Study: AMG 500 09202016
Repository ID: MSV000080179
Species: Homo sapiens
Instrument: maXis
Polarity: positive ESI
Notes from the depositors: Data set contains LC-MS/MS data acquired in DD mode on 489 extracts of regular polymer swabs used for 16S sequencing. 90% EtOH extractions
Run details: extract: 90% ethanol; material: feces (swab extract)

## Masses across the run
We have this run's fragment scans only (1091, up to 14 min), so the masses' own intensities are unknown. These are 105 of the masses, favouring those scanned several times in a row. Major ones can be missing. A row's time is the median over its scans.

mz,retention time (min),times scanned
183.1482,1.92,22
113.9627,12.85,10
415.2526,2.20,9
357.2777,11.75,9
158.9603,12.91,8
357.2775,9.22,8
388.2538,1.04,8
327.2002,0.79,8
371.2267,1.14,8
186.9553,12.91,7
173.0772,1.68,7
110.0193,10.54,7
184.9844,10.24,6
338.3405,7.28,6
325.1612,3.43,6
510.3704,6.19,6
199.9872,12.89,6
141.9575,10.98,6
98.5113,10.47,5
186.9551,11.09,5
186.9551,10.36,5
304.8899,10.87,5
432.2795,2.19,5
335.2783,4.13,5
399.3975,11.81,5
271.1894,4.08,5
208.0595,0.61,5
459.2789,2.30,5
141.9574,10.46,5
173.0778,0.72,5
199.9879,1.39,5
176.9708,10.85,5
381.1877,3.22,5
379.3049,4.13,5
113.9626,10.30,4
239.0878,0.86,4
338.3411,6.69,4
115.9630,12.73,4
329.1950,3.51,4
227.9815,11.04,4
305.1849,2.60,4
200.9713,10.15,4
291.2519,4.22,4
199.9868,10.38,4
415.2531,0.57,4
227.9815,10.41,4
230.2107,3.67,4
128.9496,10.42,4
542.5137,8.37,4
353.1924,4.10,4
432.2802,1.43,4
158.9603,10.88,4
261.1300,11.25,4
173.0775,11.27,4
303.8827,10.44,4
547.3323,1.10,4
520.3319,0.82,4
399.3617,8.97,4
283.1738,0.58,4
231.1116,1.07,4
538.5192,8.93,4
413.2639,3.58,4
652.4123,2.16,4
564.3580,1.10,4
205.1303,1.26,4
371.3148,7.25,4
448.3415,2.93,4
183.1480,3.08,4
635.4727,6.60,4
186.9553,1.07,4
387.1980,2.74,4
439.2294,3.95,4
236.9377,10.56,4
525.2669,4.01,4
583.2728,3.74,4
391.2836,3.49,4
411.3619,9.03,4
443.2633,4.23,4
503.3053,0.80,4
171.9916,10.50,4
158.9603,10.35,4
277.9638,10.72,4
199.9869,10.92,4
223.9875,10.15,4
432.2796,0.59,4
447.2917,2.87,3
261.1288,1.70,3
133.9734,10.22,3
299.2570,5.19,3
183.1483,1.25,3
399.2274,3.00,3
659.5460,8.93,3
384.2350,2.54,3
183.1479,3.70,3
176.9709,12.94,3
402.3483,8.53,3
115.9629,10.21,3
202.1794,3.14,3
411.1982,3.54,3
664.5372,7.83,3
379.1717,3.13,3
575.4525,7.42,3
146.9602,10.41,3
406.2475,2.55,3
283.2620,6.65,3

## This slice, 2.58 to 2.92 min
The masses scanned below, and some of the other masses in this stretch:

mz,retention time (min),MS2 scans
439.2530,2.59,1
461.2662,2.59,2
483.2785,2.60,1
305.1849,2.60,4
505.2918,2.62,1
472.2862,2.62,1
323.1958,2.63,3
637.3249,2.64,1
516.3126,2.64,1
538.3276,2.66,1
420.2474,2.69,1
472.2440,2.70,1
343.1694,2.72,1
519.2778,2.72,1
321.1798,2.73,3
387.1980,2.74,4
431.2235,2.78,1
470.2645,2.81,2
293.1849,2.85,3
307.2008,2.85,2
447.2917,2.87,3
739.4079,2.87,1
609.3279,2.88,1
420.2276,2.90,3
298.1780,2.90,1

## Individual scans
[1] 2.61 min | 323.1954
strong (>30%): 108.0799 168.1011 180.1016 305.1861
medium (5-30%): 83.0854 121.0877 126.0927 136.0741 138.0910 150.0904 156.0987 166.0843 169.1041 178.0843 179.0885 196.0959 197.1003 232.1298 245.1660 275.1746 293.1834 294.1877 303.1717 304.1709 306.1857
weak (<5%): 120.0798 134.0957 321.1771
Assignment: Best ion formula, uncertain: C17H27N2O4+. Confidence 0.64.
Peaks:
  83.0854 C6H11+
  108.0799 C7H10N+
  120.0798 C8H10N+
  134.0957 C9H12N+
  136.0741 C8H10NO+
  138.0910 C8H12NO+
  150.0904 C9H12NO+
  166.0843 C9H12NO2+
  168.1011 C9H14NO2+
  178.0843 C10H12NO2+
  180.1016 C10H14NO2+
  196.0959 C10H14NO3+
  275.1746 C16H23N2O2+
  293.1834 C16H25N2O3+

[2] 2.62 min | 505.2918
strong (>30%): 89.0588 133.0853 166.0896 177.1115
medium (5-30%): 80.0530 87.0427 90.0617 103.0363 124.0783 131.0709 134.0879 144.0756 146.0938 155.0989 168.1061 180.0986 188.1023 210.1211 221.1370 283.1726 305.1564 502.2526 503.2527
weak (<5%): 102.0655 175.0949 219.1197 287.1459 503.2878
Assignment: Small ions: 133.0853 C6H13O3+, 89.0588 C4H9O2+, 87.0427 C4H7O2+.

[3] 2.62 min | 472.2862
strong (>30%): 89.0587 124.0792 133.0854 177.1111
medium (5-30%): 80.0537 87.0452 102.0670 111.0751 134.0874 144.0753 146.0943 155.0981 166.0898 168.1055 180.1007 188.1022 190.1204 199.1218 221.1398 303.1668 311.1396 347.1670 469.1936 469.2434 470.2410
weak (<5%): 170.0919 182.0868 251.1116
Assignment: Small ions: 144.0753 C5H10N3O2+, 133.0854 C6H13O3+, 89.0587 C4H9O2+.

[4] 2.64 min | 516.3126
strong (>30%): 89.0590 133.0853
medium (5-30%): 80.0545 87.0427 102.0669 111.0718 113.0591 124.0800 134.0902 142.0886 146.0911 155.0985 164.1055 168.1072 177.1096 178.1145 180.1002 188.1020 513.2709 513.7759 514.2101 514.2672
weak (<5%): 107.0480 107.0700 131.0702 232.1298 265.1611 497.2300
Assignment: Small ions: 133.0853 C6H13O3+, 89.0590 C4H9O2+, 87.0427 C4H7O2+.

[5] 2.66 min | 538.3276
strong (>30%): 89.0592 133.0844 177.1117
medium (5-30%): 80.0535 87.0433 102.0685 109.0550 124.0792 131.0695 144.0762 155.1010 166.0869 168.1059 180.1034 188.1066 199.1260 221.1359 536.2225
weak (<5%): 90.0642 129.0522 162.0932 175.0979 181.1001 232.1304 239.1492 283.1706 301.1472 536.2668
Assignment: Small ions: 89.0592 C4H9O2+, 87.0433 C4H7O2+.

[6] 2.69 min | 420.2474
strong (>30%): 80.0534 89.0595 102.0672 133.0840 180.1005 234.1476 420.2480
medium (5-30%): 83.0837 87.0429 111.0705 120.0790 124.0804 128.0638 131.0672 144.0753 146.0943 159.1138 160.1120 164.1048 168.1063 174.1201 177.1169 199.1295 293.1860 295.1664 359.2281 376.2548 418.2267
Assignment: Precursor loses CO2 to 376.2548. Small ions: 144.0753 C5H10N3O2+, 89.0595 C4H9O2+, 87.0429 C4H7O2+.

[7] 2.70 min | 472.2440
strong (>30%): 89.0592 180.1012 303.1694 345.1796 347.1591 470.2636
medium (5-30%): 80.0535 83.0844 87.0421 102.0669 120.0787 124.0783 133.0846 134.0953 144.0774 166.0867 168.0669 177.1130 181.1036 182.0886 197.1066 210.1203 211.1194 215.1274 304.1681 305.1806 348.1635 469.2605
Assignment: Small ions: 134.0953 C9H12N+, 89.0592 C4H9O2+, 83.0844 C6H11+.

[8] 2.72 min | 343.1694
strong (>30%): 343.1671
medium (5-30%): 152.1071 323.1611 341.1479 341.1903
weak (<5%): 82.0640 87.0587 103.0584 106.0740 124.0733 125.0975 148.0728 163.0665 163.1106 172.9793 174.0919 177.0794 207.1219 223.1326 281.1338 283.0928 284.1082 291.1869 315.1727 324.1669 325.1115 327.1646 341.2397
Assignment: Precursor loses HF to 323.1611, CO to 315.1727. Small ions: 82.0640 C5H8N+.

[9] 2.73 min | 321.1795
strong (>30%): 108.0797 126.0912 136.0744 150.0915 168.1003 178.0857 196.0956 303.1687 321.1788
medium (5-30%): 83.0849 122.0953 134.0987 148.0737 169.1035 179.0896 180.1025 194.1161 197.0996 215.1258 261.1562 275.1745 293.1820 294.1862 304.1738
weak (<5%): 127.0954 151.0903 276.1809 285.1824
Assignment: Ion C17H25N2O4+, likely [M+H]+ of C17H24N2O4; structure open. Confidence 0.90.
Peaks:
  83.0849 C6H11+
  108.0797 C7H10N+
  122.0953 C8H12N+
  126.0912 C7H12NO+
  136.0744 C8H10NO+
  148.0737 C9H10NO+
  168.1003 C9H14NO2+
  178.0857 C10H12NO2+
  194.1161 C11H16NO2+
  196.0956 C10H14NO3+
  215.1258 C11H19O4+
  261.1562 C15H21N2O2+
  275.1745 C16H23N2O2+
  293.1820 C16H25N2O3+
  303.1687 C17H23N2O3+
  321.1788 precursor

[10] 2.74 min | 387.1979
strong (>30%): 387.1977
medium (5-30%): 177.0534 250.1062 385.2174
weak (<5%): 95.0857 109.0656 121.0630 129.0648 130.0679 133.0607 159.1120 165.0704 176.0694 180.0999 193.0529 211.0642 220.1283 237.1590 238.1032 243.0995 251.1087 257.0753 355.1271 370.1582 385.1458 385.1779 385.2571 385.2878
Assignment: Ion formula C17H32NaO8+; adduct and structure open. This ion alone may not settle the call.

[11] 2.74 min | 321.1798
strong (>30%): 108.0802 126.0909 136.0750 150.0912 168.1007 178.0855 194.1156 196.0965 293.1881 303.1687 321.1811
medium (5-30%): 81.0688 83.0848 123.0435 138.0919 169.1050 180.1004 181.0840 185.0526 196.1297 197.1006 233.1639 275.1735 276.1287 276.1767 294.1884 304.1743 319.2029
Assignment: Precursor loses CH2O2 to 275.1735. Candidate ion formulas, none certain: C17H25N2O4+, score 0.88. The first would be C17H24N2O4 as [M+H]+. Under C17H25N2O4+: fragments: 303.1687 C17H23N2O3+, 275.1735 C16H23N2O2+, 233.1639 C14H21N2O+, 196.0965 C10H14NO3+, 194.1156 C11H16NO2+, 181.0840 C10H13O3+, 180.1004 C10H14NO2+, 178.0855 C10H12NO2+, 168.1007 C9H14NO2+, 150.0912 C9H12NO+, 136.0750 C8H10NO+, 126.0909 C7H12NO+, 123.0435 C7H7O2+, 108.0802 C7H10N+, 83.0848 C6H11+, 81.0688 C6H9+.

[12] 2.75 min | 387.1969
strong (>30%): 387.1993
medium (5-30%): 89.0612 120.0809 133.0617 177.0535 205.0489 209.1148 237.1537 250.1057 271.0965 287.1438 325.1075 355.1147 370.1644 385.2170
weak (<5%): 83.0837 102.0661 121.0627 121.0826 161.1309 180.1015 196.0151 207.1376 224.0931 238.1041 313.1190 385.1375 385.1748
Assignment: Small ions: 161.1309 C12H17+.

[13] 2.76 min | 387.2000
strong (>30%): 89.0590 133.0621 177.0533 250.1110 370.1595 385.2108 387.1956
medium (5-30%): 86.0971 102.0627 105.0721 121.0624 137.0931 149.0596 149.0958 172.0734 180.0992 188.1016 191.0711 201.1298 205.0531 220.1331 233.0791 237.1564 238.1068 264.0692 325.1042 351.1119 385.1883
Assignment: Small ions: 149.0958 C10H13O+, 89.0590 C4H9O2+.

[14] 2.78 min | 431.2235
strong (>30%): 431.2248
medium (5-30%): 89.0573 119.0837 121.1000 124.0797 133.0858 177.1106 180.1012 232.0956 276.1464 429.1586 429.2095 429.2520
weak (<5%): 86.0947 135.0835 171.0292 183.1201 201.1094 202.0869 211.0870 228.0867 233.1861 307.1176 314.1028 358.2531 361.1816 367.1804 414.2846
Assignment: Small ions: 133.0858 C6H13O3+, 121.1000 C9H13+.

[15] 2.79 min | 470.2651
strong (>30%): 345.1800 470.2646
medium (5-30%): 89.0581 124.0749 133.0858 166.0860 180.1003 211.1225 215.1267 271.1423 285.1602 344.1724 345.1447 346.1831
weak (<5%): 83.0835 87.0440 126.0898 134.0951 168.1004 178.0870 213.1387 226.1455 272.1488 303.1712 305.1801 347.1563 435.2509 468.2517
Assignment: Small ions: 166.0860 C9H12NO2+, 134.0951 C9H12N+, 133.0858 C6H13O3+, 89.0581 C4H9O2+.

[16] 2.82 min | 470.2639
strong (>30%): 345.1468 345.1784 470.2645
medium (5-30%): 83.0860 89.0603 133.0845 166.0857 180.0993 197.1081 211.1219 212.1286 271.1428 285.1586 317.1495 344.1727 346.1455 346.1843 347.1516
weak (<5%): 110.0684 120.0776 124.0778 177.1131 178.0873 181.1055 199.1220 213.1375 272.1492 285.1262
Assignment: Small ions: 83.0860 C6H11+.

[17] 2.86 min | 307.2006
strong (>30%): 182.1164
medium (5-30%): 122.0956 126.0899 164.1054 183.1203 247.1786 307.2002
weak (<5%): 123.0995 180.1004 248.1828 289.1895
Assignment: Best ion formula, uncertain: C17H27N2O3+. Confidence 0.51.
Peaks:
  122.0956 C8H12N+
  126.0899 C7H12NO+
  164.1054 C10H14NO+
  180.1004 C10H14NO2+
  182.1164 C10H16NO2+
  247.1786 C15H23N2O+
  307.2002 precursor

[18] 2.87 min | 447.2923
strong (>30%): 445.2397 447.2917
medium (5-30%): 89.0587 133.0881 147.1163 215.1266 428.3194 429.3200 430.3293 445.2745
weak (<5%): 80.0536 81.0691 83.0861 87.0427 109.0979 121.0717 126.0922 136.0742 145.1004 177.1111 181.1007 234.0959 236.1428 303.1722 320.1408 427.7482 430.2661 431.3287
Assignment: Best ion formula, uncertain: C21H44NaO8+. This ion alone may not settle the call.

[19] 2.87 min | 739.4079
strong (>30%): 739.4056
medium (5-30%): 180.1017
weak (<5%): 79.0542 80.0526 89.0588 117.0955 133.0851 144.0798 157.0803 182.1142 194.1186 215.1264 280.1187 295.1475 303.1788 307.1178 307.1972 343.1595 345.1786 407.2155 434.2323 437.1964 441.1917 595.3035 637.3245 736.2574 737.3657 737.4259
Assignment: Ion formula C33H64NaO16+; adduct and structure open. This ion alone may not settle the call.

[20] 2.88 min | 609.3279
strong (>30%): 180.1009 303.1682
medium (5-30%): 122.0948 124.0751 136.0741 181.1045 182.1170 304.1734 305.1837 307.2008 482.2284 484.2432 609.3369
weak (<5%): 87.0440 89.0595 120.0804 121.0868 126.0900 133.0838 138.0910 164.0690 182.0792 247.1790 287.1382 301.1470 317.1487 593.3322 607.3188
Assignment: Ion C33H45N4O7+, likely [M+H]+ of C33H44N4O7; structure open. Confidence 0.83.
Peaks:
  120.0804 C8H10N+
  122.0948 C8H12N+
  124.0751 C7H10NO+
  136.0741 C8H10NO+
  138.0910 C8H12NO+
  164.0690 C9H10NO2+
  180.1009 C10H14NO2+
  182.0792 C9H12NO3+
  182.1170 C10H16NO2+
  287.1382 C16H19N2O3+
  303.1682 C17H23N2O3+
  305.1837 C17H25N2O3+
  307.2008 C17H27N2O3+
  317.1487 C17H21N2O4+
  482.2284 C31H32NO4+

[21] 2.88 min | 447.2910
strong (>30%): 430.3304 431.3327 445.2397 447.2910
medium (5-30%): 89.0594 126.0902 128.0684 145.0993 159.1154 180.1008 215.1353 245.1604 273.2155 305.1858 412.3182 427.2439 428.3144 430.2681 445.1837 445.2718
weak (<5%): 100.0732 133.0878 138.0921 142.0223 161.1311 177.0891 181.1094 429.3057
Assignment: Best ion formula, uncertain: C21H44NaO8+. This ion alone may not settle the call. Much of the strong signal is not assigned to this ion.

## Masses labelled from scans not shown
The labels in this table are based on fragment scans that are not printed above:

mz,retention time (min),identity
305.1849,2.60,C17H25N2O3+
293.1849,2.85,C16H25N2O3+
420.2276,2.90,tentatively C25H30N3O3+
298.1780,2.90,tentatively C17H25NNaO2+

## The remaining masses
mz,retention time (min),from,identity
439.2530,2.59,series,"probably an ethoxylated polymer, in a series with steps of C2H4O"
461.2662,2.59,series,"probably an ethoxylated polymer, in a series with steps of C2H4O"
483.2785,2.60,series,"probably an ethoxylated polymer, in a series with steps of C2H4O"
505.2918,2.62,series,"probably an ethoxylated polymer, in a series with steps of C2H4O"
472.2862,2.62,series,"probably an ethoxylated polymer, in a series with steps of C2H4O"
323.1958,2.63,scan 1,tentatively C17H27N2O4+
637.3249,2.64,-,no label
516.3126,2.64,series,"probably an ethoxylated polymer, in a series with steps of C2H4O"
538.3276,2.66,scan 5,no label
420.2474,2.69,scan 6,no label
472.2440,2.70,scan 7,no label
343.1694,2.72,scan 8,no label
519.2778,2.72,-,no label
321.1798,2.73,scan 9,probably C17H24N2O4 [M+H]+
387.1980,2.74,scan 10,probably C17H32NaO8+
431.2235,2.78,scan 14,no label
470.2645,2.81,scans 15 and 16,no label
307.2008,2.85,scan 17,tentatively C17H27N2O3+
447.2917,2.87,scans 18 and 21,tentatively C21H44NaO8+
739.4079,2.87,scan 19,probably C33H64NaO16+
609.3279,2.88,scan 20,probably C33H44N4O7 [M+H]+